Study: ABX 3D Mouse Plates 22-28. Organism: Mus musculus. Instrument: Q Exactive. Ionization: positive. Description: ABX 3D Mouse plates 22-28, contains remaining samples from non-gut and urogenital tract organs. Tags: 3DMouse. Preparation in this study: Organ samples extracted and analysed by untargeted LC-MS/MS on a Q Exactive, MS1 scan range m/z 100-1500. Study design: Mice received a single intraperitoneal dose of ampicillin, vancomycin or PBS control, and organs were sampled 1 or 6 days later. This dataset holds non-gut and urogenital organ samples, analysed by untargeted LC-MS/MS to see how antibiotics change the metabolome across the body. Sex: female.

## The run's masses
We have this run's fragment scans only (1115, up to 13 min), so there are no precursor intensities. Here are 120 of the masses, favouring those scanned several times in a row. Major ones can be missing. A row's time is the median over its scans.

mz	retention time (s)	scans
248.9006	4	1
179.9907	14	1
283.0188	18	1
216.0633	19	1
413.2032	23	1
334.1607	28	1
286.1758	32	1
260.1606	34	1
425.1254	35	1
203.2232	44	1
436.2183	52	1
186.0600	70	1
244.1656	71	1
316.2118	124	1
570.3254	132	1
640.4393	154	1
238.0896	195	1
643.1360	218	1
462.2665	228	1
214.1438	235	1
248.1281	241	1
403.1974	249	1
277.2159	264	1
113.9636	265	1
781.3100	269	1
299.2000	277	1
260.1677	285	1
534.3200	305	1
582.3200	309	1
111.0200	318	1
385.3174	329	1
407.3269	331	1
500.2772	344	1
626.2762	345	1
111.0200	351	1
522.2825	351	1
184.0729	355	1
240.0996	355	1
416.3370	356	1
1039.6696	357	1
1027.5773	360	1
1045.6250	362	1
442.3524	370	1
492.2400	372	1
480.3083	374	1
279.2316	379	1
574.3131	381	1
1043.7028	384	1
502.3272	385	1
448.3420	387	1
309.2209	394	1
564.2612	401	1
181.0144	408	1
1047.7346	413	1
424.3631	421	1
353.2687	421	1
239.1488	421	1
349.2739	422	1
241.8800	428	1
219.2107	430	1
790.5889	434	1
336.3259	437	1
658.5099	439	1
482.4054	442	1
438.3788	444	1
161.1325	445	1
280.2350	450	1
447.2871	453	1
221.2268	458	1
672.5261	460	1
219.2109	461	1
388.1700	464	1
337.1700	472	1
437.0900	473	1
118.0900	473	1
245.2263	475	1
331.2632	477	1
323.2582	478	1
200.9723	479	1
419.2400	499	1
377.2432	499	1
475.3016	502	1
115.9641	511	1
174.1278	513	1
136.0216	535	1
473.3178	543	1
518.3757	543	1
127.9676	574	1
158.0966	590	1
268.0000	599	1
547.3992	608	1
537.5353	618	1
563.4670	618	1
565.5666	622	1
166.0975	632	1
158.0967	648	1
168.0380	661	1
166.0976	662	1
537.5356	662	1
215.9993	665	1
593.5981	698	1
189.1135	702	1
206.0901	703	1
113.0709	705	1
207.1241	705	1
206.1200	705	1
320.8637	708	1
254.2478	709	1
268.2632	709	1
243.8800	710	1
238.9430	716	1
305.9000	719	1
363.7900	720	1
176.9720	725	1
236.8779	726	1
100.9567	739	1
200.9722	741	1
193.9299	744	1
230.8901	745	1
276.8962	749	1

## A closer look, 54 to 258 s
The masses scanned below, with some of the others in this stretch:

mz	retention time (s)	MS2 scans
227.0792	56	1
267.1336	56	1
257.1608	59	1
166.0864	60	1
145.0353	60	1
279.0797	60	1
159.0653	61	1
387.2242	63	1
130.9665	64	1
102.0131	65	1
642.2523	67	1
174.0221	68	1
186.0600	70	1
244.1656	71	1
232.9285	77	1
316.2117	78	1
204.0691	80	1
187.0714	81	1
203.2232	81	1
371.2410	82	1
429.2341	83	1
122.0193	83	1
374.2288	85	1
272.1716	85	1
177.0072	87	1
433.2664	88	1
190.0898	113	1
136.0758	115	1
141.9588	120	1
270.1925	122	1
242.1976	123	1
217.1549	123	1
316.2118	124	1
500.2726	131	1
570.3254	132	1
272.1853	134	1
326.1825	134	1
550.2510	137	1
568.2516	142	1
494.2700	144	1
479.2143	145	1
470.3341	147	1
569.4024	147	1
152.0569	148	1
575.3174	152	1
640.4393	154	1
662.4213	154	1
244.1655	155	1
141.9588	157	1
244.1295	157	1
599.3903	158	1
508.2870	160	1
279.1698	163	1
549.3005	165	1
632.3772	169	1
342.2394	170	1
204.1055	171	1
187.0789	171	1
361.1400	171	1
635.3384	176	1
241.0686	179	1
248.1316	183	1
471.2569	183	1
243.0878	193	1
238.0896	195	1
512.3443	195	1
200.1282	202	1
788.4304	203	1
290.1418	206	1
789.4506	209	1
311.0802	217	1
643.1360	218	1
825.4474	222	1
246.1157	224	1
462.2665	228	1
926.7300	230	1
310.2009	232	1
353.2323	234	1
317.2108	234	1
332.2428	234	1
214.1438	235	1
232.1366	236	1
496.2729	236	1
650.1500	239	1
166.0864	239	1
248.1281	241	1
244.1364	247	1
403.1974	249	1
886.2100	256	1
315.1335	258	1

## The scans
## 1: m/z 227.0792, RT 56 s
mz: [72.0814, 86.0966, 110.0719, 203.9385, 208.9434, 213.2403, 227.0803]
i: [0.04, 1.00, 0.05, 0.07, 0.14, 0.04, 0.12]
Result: The ion is C11H12N2NaO2+. A better scan would help confirm this.

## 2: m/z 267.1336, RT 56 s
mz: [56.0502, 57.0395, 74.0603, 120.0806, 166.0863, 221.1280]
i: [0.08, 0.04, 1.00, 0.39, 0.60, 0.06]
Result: C13H18N2O4, seen as [M+H]+. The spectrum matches H-Thr-Phe-OH, CC(O)C(N)C(=O)NC(Cc1ccccc1)C(=O)O (MSI level 2).
Fragment ions: 56.0502 C3H6N+; 74.0603 C3H8NO+ loss of C10H11NO3; 120.0806 C8H10N+ phenylalanine immonium; 166.0863 C9H12NO2+ (piece *NC(Cc1ccccc1)C(=O)O); 221.1280 C12H17N2O2+ loss of CH2O2

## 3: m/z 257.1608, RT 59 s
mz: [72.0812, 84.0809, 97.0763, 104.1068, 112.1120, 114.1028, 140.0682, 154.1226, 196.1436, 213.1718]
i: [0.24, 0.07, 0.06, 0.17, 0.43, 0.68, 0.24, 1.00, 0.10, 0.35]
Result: Likely formula C11H20N4O3 ([M+H]+, ion C11H21N4O3+).
Fragment ions: 72.0812 C4H10N+ loss of C7H11N3O3; 84.0809 C5H10N+ loss of C6H11N3O3; 97.0763 C5H9N2+ loss of C6H12N2O3; 104.1068 C5H14NO+ loss of C6H7N3O2; 112.1120 C7H14N+ loss of C4H7N3O3; 114.1028 C5H12N3+ loss of C6H9NO3; 154.1226 C9H16NO+ loss of C2H5N3O2; 196.1436 C10H18N3O+ loss of CH3NO2; 213.1718 C10H21N4O+ loss of CO2

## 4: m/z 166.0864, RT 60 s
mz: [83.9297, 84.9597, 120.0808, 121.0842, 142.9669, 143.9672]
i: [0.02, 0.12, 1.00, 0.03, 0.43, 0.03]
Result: Likely formula C9H11NO2 ([M+H]+, ion C9H12NO2+). A better scan would help confirm this.
Possible structures for C9H11NO2 [M+H]+ (probability): Phenylalanine, NC(Cc1ccccc1)C(=O)O (0.10); not listed (0.90)
Fragment ions: 120.0808 C8H10N+ loss of CH2O2

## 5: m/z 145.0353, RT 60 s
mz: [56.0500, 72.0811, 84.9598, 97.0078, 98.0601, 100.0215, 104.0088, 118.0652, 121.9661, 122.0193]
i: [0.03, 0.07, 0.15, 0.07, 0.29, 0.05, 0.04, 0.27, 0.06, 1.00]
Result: No formula scored well. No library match.

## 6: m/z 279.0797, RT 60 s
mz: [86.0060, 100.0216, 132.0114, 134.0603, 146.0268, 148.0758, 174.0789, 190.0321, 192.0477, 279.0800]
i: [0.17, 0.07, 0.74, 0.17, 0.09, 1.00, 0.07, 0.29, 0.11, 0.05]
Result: Tentatively O=C(O)C1CSC(Cc2c[nH]c3ccc(O)cc23)N1 (C13H14N2O3S, [M+H]+). Likely class: Carboxylic acids and derivatives.
Possible structures for C13H14N2O3S [M+H]+ (probability): O=C(O)C1CSC(Cc2c[nH]c3ccc(O)cc23)N1 (0.69); not listed (0.31)
Fragment ions: 86.0060 C3H4NS+ loss of C10H11NO3; 100.0216 C4H6NS+ loss of C9H9NO3; 132.0114 C4H6NO2S+ loss of C9H9NO; 134.0603 C8H8NO+ loss of C5H7NO2S; 146.0268 C5H8NO2S+ loss of C8H7NO; 148.0758 C9H10NO+ loss of C4H5NO2S; 190.0321 C10H8NOS+ loss of C3H7NO2; 192.0477 C10H10NOS+ loss of C3H5NO2; 279.0800 precursor

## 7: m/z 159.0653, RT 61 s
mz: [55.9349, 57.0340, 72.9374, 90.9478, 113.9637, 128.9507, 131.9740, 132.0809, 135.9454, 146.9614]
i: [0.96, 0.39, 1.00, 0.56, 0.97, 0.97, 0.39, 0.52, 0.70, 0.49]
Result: Best ion formula, uncertain: C7H11O4+. Some main peaks are unassigned, so the spectrum may be mixed.

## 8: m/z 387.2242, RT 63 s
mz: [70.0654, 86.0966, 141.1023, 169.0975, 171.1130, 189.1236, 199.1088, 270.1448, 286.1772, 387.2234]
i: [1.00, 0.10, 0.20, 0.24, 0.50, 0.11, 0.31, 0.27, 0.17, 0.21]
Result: Likely formula C17H30N4O6 ([M+H]+, ion C17H31N4O6+).
Possible structures for C17H30N4O6 [M+H]+ (probability): CC(NC(=O)C1CCCN1C(=O)C(N)C(C)O)C(=O)NC(C(=O)O)C(C)C (in silico) (0.20); not listed (0.80)
Fragment ions: 70.0654 C4H8N+; 86.0966 C5H12N+; 141.1023 C7H13N2O+; 169.0975 C8H13N2O2+; 171.1130 C8H15N2O2+; 189.1236 C8H17N2O3+ loss of C9H14N2O3; 199.1088 C9H15N2O3+ loss of C8H16N2O3; 270.1448 C12H20N3O4+ loss of C5H11NO2; 286.1772 C13H24N3O4+ loss of C4H7NO2; 387.2234 precursor

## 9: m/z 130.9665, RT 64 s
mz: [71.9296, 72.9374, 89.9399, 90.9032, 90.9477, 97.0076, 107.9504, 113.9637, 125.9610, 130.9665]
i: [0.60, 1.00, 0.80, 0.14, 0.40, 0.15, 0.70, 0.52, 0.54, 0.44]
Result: Reads as iron adduct ion (FeC2H5NO2+).

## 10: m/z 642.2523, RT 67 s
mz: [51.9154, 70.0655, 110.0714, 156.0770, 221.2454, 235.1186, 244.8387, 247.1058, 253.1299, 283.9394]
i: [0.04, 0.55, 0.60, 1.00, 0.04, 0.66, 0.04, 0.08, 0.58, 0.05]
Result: The ion is C29H36N7O10+. Likely class: Polypeptides.
Fragment ions: 70.0655 C4H8N+; 110.0714 C5H8N3+; 156.0770 C6H10N3O2+; 253.1299 C11H17N4O3+

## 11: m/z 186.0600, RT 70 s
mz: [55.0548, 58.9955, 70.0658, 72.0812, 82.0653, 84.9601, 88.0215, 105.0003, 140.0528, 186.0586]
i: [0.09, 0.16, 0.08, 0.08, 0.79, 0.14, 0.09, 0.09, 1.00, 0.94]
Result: Low-mass fragments fit 82.0653 C5H8N+, 72.0812 C4H10N+, 55.0548 C4H7+. No formula scored well. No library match.

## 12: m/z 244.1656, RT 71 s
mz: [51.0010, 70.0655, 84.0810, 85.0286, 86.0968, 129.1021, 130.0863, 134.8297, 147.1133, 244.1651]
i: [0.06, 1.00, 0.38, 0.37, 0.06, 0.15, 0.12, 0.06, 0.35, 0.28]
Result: Likely formula C11H21N3O3 ([M+H]+, ion C11H22N3O3+).
Possible structures for C11H21N3O3 [M+H]+ (probability): Lysylproline, NCCCCC(N)C(=O)N1CCCC1C(=O)O (0.08); prolyllysine, NCCCCC(NC(=O)C1CCCN1)C(=O)O (0.08); not listed (0.84)
Fragment ions: 70.0655 C4H8N+ loss of C7H14N2O3; 84.0810 C5H10N+ loss of C6H12N2O3; 85.0286 C4H5O2+ loss of C7H17N3O; 86.0968 C5H12N+ loss of C6H10N2O3; 129.1021 C6H13N2O+ loss of C5H9NO2; 130.0863 C6H12NO2+ loss of C5H10N2O; 147.1133 C6H15N2O2+ loss of C5H7NO; 244.1651 precursor

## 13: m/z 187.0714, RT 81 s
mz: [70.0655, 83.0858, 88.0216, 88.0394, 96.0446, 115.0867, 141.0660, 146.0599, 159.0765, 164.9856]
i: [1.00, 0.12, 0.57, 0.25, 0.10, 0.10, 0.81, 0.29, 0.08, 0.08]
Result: The ion is C7H11N2O4+.
Fragment ions: 70.0655 C4H8N+ loss of C3H3NO4; 83.0858 C6H11+ loss of CN2O4; 88.0394 C3H6NO2+ loss of C4H5NO2; 96.0446 C5H6NO+ loss of C2H5NO3; 115.0867 C5H11N2O+ loss of C2O3; 141.0660 C6H9N2O2+ loss of CH2O2; 159.0765 C6H11N2O3+ loss of CO

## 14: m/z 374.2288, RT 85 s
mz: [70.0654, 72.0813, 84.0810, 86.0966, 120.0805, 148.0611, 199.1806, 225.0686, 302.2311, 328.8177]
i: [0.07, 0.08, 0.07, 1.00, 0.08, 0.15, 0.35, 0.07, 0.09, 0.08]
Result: Tentatively Ile-Ile-Glu, CCC(C)C(N)C(=O)NC(C(=O)NC(CCC(=O)O)C(=O)O)C(C)CC or a related isomer (C17H31N3O6, [M+H]+).
Possible structures for C17H31N3O6 [M+H]+ (probability): Ile-Ile-Glu, CCC(C)C(N)C(=O)NC(C(=O)NC(CCC(=O)O)C(=O)O)C(C)CC (0.16); Leu-Leu-Glu, CC(C)CC(N)C(=O)NC(CC(C)C)C(=O)NC(CCC(=O)O)C(=O)O (0.10); Ile-Leu-Glu, CCC(C)C(N)C(=O)NC(CC(C)C)C(=O)NC(CCC(=O)O)C(=O)O (0.07); Leu-Ile-Glu, CCC(C)C(NC(=O)C(N)CC(C)C)C(=O)NC(CCC(=O)O)C(=O)O (0.05); not listed (0.62)
Fragment ions: 70.0654 C4H8N+; 72.0813 C4H10N+; 84.0810 C5H10N+; 86.0966 C5H12N+; 120.0805 C8H10N+; 148.0611 C5H10NO4+; 199.1806 C11H23N2O+ loss of C6H9NO5

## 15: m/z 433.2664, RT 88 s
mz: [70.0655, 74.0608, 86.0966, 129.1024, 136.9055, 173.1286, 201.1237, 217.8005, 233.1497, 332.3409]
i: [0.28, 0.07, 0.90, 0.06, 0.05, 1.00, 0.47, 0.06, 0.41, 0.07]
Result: Likely formula C19H36N4O7 ([M+H]+, ion C19H37N4O7+).
Fragment ions: 70.0655 C4H8N+; 74.0608 C3H8NO+; 86.0966 C5H12N+; 129.1024 C6H13N2O+; 173.1286 C8H17N2O2+; 201.1237 C9H17N2O3+; 233.1497 C10H21N2O4+

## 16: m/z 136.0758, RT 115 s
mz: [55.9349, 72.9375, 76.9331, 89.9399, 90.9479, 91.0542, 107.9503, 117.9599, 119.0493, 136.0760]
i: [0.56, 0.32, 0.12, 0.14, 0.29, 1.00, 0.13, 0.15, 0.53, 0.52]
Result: The ion is C8H10NO+.

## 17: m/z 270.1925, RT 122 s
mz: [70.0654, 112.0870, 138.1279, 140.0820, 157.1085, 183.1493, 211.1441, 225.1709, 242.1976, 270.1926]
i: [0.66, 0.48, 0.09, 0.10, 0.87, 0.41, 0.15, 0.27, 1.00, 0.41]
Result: Best ion formula, uncertain: C12H24N5O2+.
Fragment ions: 70.0654 C4H8N+; 112.0870 C5H10N3+ loss of C7H14N2O2; 138.1279 C9H16N+ loss of C3H8N4O2; 140.0820 C6H10N3O+ loss of C6H14N2O; 157.1085 C6H13N4O+ loss of C6H11NO; 183.1493 C10H19N2O+ loss of C2H5N3O; 211.1441 C11H19N2O2+ loss of CH5N3; 225.1709 C11H21N4O+ loss of CH3NO; 242.1976 C11H24N5O+ loss of CO; 270.1926 precursor

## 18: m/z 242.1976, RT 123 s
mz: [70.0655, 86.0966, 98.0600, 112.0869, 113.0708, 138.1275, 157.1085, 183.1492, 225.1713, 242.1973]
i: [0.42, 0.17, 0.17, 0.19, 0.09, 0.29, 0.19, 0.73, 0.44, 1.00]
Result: The ion is C11H24N5O+. Likely class: Carboxylic acids and derivatives.
Fragment ions: 70.0655 C4H8N+ loss of C7H16N4O; 86.0966 C5H12N+ loss of C6H12N4O; 98.0600 C5H8NO+ loss of C6H16N4; 112.0869 C5H10N3+ loss of C6H14N2O; 113.0708 C5H9N2O+ loss of C6H15N3; 138.1275 C9H16N+ loss of C2H8N4O; 157.1085 C6H13N4O+ loss of C5H11N; 183.1492 C10H19N2O+ loss of CH5N3; 225.1713 C11H21N4O+ loss of NH3; 242.1973 precursor

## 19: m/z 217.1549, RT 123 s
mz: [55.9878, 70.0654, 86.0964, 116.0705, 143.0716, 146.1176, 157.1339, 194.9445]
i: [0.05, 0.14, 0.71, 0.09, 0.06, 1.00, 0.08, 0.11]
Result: Likely formula C10H20N2O3 ([M+H]+, ion C10H21N2O3+).
Fragment ions: 70.0654 C4H8N+ loss of C6H13NO3; 86.0964 C5H12N+ loss of C5H9NO3; 116.0705 C5H10NO2+ loss of C5H11NO; 146.1176 C7H16NO2+ loss of C3H5NO; 157.1339 C8H17N2O+ loss of C2H4O2

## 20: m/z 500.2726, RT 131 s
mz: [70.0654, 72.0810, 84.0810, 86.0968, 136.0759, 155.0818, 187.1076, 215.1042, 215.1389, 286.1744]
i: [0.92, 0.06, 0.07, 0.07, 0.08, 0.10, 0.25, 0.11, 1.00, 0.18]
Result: Low-mass fragments fit 155.0818 C7H11N2O2+, 136.0759 C8H10NO+, 86.0968 C5H12N+, 84.0810 C5H10N+, 72.0810 C4H10N+, 70.0654 C4H8N+. Formula candidates: C25H39N3NaO6+, score 0.20. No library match.

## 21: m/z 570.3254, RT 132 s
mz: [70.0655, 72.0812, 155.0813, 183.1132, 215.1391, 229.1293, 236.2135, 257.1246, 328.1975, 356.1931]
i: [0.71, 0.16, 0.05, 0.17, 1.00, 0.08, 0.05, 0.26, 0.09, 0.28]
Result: Likely formula C25H43N7O8 ([M+H]+, ion C25H44N7O8+).
Possible structures for C25H43N7O8 [M+H]+ (probability): CC(N)C(=O)NCC(=O)NCC(=O)NC(C)C(=O)NC(C(=O)N1CCCC1C(=O)NC(C(=O)O)C(C)C)C(C)C (in silico) (0.07); CC(NC(=O)CN)C(=O)NCC(=O)NC(C)C(=O)NC(C(=O)N1CCCC1C(=O)NC(C(=O)O)C(C)C)C(C)C (in silico) (0.03); not listed (0.90)
Fragment ions: 70.0655 C4H8N+; 72.0812 C4H10N+; 155.0813 C7H11N2O2+; 183.1132 C9H15N2O2+; 215.1391 C10H19N2O3+; 229.1293 C9H17N4O3+; 257.1246 C10H17N4O4+; 356.1931 C15H26N5O5+

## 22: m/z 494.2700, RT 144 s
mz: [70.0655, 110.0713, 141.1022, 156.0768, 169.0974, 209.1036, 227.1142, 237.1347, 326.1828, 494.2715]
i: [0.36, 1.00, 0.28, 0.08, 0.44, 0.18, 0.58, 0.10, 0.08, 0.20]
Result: Likely formula C22H35N7O6 ([M+H]+, ion C22H36N7O6+).
Fragment ions: 70.0655 C4H8N+; 110.0713 C5H8N3+; 141.1022 C7H13N2O+; 156.0768 C6H10N3O2+; 169.0974 C8H13N2O2+; 209.1036 C9H13N4O2+; 227.1142 C9H15N4O3+; 237.1347 C11H17N4O2+; 326.1828 C14H24N5O4+ loss of C8H12N2O2; 494.2715 precursor

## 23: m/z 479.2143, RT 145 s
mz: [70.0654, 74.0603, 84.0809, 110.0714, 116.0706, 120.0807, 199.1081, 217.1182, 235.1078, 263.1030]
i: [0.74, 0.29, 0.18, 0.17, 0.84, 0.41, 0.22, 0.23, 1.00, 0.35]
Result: Likely formula C22H30N4O8 ([M+H]+, ion C22H31N4O8+). Likely class: Polypeptides.
Possible structures for C22H30N4O8 [M+H]+ (probability): CC(O)C(NC(=O)C(Cc1ccccc1)NC(=O)C(N)CC(=O)O)C(=O)N1CCCC1C(=O)O (in silico) (0.20); not listed (0.80)
Fragment ions: 70.0654 C4H8N+; 74.0603 C3H8NO+; 84.0809 C5H10N+; 110.0714 C5H8N3+; 116.0706 C5H10NO2+; 120.0807 C8H10N+; 199.1081 C9H15N2O3+; 217.1182 C9H17N2O4+; 235.1078 C12H15N2O3+; 263.1030 C13H15N2O4+

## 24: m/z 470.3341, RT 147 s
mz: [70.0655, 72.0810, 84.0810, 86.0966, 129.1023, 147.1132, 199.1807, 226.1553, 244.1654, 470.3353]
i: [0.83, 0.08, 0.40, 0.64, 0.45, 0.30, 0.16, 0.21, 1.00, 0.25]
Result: Likely formula C23H43N5O5 ([M+H]+, ion C23H44N5O5+). Likely class: Polypeptides.
Fragment ions: 70.0655 C4H8N+; 72.0810 C4H10N+; 84.0810 C5H10N+; 86.0966 C5H12N+; 129.1023 C6H13N2O+; 147.1132 C6H15N2O2+; 199.1807 C11H23N2O+; 226.1553 C11H20N3O2+; 244.1654 C11H22N3O3+; 470.3353 precursor

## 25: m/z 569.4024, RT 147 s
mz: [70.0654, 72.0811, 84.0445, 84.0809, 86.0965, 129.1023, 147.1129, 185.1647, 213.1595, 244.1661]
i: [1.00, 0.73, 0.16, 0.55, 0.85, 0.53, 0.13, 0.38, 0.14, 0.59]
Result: Likely formula C28H52N6O6 ([M+H]+, ion C28H53N6O6+). Likely class: Polypeptides.
Fragment ions: 70.0654 C4H8N+; 72.0811 C4H10N+; 84.0445 C4H6NO+; 84.0809 C5H10N+; 86.0965 C5H12N+; 129.1023 C6H13N2O+; 147.1129 C6H15N2O2+; 185.1647 C10H21N2O+; 213.1595 C11H21N2O2+; 244.1661 C11H22N3O3+

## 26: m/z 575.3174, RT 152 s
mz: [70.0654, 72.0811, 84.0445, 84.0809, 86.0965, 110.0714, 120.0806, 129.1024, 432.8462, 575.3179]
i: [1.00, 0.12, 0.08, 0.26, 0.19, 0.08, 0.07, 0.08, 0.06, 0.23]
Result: Low-mass fragments fit 129.1024 C6H13N2O+, 120.0806 C8H10N+, 110.0714 C5H8N3+, 86.0965 C5H12N+, 84.0809 C5H10N+, 84.0445 C4H6NO+, 72.0811 C4H10N+, 70.0654 C4H8N+. No formula scored well. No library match.

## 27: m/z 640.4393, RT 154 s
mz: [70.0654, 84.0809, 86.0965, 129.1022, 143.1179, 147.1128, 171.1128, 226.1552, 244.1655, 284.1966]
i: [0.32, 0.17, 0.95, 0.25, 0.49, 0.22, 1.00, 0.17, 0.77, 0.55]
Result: Likely formula C31H57N7O7 ([M+H]+, ion C31H58N7O7+).
Fragment ions: 70.0654 C4H8N+; 84.0809 C5H10N+; 86.0965 C5H12N+; 129.1022 C6H13N2O+; 143.1179 C7H15N2O+; 147.1128 C6H15N2O2+; 171.1128 C8H15N2O2+; 226.1552 C11H20N3O2+; 244.1655 C11H22N3O3+; 284.1966 C14H26N3O3+

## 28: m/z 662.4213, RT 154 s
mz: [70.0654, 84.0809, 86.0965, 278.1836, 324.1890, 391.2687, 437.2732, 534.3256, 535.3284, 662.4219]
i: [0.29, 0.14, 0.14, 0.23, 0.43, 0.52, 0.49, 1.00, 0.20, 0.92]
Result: Elutes with scan 27, and together they fit one molecule, C31H57N7O7, as [M+H]+ there and [M+Na]+ here. So this ion is probably C31H57N7NaO7+.
Fragment ions: 70.0654 C4H8N+; 84.0809 C5H10N+; 86.0965 C5H12N+; 278.1836 C13H25N3NaO2+; 534.3256 C25H45N5NaO6+ loss of C6H12N2O; 662.4219 precursor

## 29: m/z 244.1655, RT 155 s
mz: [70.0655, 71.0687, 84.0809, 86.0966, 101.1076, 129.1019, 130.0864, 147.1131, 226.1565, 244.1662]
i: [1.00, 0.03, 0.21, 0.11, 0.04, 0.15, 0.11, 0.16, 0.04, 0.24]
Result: The ion is C11H22N3O3+.
Fragment ions: 70.0655 C4H8N+ loss of C7H14N2O3; 84.0809 C5H10N+ loss of C6H12N2O3; 86.0966 C5H12N+ loss of C6H10N2O3; 101.1076 C5H13N2+ loss of C6H9NO3; 129.1019 C6H13N2O+ loss of C5H9NO2; 130.0864 C6H12NO2+ loss of C5H10N2O; 147.1131 C6H15N2O2+ loss of C5H7NO; 244.1662 precursor

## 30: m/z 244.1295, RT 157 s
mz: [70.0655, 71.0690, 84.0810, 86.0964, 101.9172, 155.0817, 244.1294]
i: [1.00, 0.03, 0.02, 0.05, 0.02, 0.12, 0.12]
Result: Likely formula C10H17N3O4 ([M+H]+, ion C10H18N3O4+).
Possible structures for C10H17N3O4 [M+H]+ (probability): Pro-Gly-Ala, CC(NC(=O)CNC(=O)C1CCCN1)C(=O)O (0.46); not listed (0.54)
Fragment ions: 70.0655 C4H8N+ loss of C6H10N2O4; 86.0964 C5H12N+ loss of C5H6N2O4; 155.0817 C7H11N2O2+ loss of C3H7NO2; 244.1294 precursor

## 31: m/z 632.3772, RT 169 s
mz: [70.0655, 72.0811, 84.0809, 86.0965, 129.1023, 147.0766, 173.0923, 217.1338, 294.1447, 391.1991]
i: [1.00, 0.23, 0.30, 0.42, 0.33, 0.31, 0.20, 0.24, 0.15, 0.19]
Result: Likely formula C31H49N7O7 ([M+H]+, ion C31H50N7O7+).
Fragment ions: 70.0655 C4H8N+; 72.0811 C4H10N+; 84.0809 C5H10N+; 86.0965 C5H12N+; 129.1023 C6H13N2O+; 147.0766 C5H11N2O3+; 173.0923 C7H13N2O3+; 217.1338 C13H17N2O+; 294.1447 C14H20N3O4+

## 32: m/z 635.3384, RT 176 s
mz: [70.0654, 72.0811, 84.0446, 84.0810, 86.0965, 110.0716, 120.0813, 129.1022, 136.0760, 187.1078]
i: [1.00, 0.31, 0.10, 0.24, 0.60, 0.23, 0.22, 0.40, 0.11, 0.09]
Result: Low-mass fragments fit 136.0760 C8H10NO+, 129.1022 C6H13N2O+, 120.0813 C8H10N+, 110.0716 C5H8N3+, 86.0965 C5H12N+, 84.0810 C5H10N+, 84.0446 C4H6NO+, 72.0811 C4H10N+, 70.0654 C4H8N+. No formula scored well. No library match.

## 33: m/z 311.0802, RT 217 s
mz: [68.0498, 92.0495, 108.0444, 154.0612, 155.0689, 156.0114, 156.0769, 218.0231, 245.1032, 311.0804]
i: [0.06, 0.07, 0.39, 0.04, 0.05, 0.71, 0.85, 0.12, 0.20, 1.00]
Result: Neutral formula C12H14N4O4S ([M+H]+); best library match Sulfadimethoxine, SMILES COc1cc(NS(=O)(=O)c2ccc(N)cc2)nc(OC)n1. The isomer Sulfadoxine (COc1ncnc(NS(=O)(=O)c2ccc(N)cc2)c1OC) fits about as well.
Fragment ions: 92.0495 C6H6N+; 108.0444 C6H6NO+; 154.0612 C6H8N3O2+ loss of C6H7NO2S; 156.0114 C6H6NO2S+ loss of C6H9N3O2; 156.0769 C6H10N3O2+ loss of C6H5NO2S; 218.0231 C6H8N3O4S+ loss of C6H7N; 245.1032 C12H13N4O2+ loss of H2O2S; 311.0804 precursor

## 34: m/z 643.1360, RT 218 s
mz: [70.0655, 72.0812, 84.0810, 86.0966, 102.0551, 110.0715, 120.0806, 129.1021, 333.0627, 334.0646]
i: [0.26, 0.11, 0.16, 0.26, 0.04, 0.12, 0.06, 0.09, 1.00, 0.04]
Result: Comes out with scan 33, and together they fit one molecule, C12H14N4O4S, as [M+H]+ there and [2M+Na]+ here. The ion is then C24H28N8NaO8S2+.
Fragment ions: 70.0655 C4H8N+; 72.0812 C4H10N+; 84.0810 C5H10N+; 86.0966 C5H12N+; 110.0715 C5H8N3+; 120.0806 C8H10N+; 129.1021 C6H13N2O+

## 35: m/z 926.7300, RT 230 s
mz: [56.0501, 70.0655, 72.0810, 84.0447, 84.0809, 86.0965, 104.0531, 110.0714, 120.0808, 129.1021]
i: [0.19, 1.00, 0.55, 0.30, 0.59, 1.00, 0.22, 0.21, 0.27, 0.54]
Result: Low-mass fragments fit 129.1021 C6H13N2O+, 120.0808 C8H10N+, 110.0714 C5H8N3+, 86.0965 C5H12N+, 84.0809 C5H10N+, 84.0447 C4H6NO+, 72.0810 C4H10N+, 70.0655 C4H8N+. No formula scored well. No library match.

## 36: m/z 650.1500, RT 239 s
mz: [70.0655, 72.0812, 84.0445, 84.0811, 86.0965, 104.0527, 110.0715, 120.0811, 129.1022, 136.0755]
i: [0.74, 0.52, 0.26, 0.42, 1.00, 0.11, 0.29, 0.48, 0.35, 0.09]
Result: Low-mass fragments fit 136.0755 C8H10NO+, 129.1022 C6H13N2O+, 120.0811 C8H10N+, 110.0715 C5H8N3+, 86.0965 C5H12N+, 84.0811 C5H10N+, 84.0445 C4H6NO+, 72.0812 C4H10N+, 70.0655 C4H8N+. No formula scored well. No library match.

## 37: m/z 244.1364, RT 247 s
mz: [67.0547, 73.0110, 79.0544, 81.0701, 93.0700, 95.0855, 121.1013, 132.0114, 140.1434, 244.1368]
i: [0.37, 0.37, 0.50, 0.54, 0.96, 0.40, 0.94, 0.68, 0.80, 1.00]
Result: The ion is C12H22NO2S+.
Fragment ions: 67.0547 C5H7+ loss of C7H15NO2S; 73.0110 C3H5S+ loss of C9H17NO2; 79.0544 C6H7+ loss of C6H15NO2S; 81.0701 C6H9+ loss of C6H13NO2S; 93.0700 C7H9+ loss of C5H13NO2S; 95.0855 C7H11+ loss of C5H11NO2S; 121.1013 C9H13+ loss of C3H9NO2S; 132.0114 C4H6NO2S+ loss of C8H16; 140.1434 C9H18N+ loss of C3H4O2S; 244.1368 precursor

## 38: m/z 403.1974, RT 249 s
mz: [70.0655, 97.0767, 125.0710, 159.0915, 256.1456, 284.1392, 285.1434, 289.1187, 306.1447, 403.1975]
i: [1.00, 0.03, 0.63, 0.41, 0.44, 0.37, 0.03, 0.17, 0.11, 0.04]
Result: Tentatively CC(O)C(NC(=O)C(Cc1c[nH]c2ccccc12)NC(=O)C1CCCN1)C(=O)O or a related isomer (C20H26N4O5, [M+H]+).
Possible structures for C20H26N4O5 [M+H]+ (probability): CC(O)C(NC(=O)C(Cc1c[nH]c2ccccc12)NC(=O)C1CCCN1)C(=O)O (0.44); not listed (0.56)
Fragment ions: 70.0655 C4H8N+; 125.0710 C6H9N2O+; 159.0915 C10H11N2+; 284.1392 C16H18N3O2+ loss of C4H9NO3; 289.1187 C15H17N2O4+ loss of C5H10N2O; 306.1447 C15H20N3O4+ loss of C5H7NO; 403.1975 precursor

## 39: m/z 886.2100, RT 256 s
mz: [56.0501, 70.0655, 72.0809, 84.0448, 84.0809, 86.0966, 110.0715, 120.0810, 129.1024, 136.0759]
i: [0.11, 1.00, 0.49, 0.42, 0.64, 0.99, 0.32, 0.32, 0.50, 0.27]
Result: Low-mass fragments fit 136.0759 C8H10NO+, 129.1024 C6H13N2O+, 120.0810 C8H10N+, 110.0715 C5H8N3+, 86.0966 C5H12N+, 84.0809 C5H10N+, 84.0448 C4H6NO+, 72.0809 C4H10N+, 70.0655 C4H8N+, 56.0501 C3H6N+. No formula scored well. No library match.

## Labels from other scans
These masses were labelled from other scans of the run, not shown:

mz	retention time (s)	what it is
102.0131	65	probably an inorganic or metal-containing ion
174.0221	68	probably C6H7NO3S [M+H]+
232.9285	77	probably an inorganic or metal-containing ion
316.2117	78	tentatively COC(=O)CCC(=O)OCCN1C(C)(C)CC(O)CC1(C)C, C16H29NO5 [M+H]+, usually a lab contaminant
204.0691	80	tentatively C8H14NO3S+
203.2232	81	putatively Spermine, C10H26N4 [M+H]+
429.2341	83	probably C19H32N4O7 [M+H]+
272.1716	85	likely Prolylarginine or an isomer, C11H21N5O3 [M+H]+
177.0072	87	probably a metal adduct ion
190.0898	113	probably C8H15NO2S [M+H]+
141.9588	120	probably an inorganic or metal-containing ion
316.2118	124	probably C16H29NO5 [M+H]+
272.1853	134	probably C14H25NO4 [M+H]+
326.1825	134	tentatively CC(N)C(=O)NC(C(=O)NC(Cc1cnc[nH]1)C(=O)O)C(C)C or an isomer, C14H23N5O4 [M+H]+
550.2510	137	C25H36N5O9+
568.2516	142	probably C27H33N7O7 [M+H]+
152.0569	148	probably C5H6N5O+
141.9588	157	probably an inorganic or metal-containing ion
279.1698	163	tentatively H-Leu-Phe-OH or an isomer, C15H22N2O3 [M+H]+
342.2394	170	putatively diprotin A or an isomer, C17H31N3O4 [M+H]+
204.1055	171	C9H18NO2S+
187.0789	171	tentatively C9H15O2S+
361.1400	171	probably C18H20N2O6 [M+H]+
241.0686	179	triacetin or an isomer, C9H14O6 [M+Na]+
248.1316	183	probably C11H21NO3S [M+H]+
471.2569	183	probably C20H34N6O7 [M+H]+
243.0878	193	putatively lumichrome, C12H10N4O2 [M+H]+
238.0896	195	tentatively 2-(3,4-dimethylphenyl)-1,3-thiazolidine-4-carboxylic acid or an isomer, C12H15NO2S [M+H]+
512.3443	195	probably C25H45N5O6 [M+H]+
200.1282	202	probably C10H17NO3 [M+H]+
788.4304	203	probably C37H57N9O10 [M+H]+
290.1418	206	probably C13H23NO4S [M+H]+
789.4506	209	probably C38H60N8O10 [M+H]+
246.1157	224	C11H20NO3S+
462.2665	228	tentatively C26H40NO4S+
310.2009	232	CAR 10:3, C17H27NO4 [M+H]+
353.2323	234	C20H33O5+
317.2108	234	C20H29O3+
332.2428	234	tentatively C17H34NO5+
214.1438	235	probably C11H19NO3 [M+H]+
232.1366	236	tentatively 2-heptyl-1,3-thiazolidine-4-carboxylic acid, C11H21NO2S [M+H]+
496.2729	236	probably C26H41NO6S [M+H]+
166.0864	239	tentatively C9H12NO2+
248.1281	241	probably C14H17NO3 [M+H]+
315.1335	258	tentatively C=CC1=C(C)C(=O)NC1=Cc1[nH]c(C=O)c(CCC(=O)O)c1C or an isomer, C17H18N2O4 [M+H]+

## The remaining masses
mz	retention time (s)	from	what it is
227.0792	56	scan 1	probably C11H12N2NaO2+
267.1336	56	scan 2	putatively H-Thr-Phe-OH, C13H18N2O4 [M+H]+
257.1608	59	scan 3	probably C11H20N4O3 [M+H]+
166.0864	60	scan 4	probably C9H11NO2 [M+H]+
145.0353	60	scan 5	unassigned
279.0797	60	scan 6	tentatively O=C(O)C1CSC(Cc2c[nH]c3ccc(O)cc23)N1, C13H14N2O3S [M+H]+
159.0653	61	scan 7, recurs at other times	tentatively C7H11O4+ (the spectrum may be mixed) (perhaps background, or a peak's tail)
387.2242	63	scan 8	probably C17H30N4O6 [M+H]+
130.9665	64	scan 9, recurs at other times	probably an iron adduct ion (perhaps background, or a peak's tail)
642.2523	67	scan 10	C29H36N7O10+
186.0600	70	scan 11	unassigned
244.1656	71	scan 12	probably C11H21N3O3 [M+H]+
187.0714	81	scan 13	C7H11N2O4+
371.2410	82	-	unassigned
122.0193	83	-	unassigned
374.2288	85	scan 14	tentatively Ile-Ile-Glu or an isomer, C17H31N3O6 [M+H]+
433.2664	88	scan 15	probably C19H36N4O7 [M+H]+
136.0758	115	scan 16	probably C8H10NO+
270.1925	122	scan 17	tentatively C12H24N5O2+
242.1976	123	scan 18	C11H24N5O+
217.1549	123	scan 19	probably C10H20N2O3 [M+H]+
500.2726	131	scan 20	unassigned
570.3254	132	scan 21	probably C25H43N7O8 [M+H]+
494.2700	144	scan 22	probably C22H35N7O6 [M+H]+
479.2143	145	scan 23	probably C22H30N4O8 [M+H]+
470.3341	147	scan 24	probably C23H43N5O5 [M+H]+
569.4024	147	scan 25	probably C28H52N6O6 [M+H]+
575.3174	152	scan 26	unassigned
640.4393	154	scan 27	probably C31H57N7O7 [M+H]+
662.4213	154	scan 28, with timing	probably [M+Na]+ of the molecule that gives 640.4393 (C31H57N7O7)
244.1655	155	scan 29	C11H22N3O3+
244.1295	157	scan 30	probably C10H17N3O4 [M+H]+
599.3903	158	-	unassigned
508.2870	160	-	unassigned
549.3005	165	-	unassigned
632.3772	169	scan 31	probably C31H49N7O7 [M+H]+
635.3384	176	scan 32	unassigned
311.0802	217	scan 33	putatively Sulfadimethoxine or an isomer, C12H14N4O4S [M+H]+, often an added standard
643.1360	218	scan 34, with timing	probably [2M+Na]+ of the molecule that gives 311.0802 (putatively Sulfadimethoxine or an isomer), often an added standard
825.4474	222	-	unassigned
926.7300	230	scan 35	unassigned
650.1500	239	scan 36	unassigned
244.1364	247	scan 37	C12H22NO2S+
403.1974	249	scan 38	tentatively CC(O)C(NC(=O)C(Cc1c[nH]c2ccccc12)NC(=O)C1CCCN1)C(=O)O or an isomer, C20H26N4O5 [M+H]+
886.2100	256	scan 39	unassigned

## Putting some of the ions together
- At 154 s, 2 masses probably come from one molecule, C31H57N7O7: 640.4393 [M+H]+ and 662.4213 [M+Na]+.
- At 217 s, 2 masses probably come from one molecule, putatively Sulfadimethoxine or an isomer (C12H14N4O4S), often an added standard: 311.0802 [M+H]+ and 643.1360 [2M+Na]+.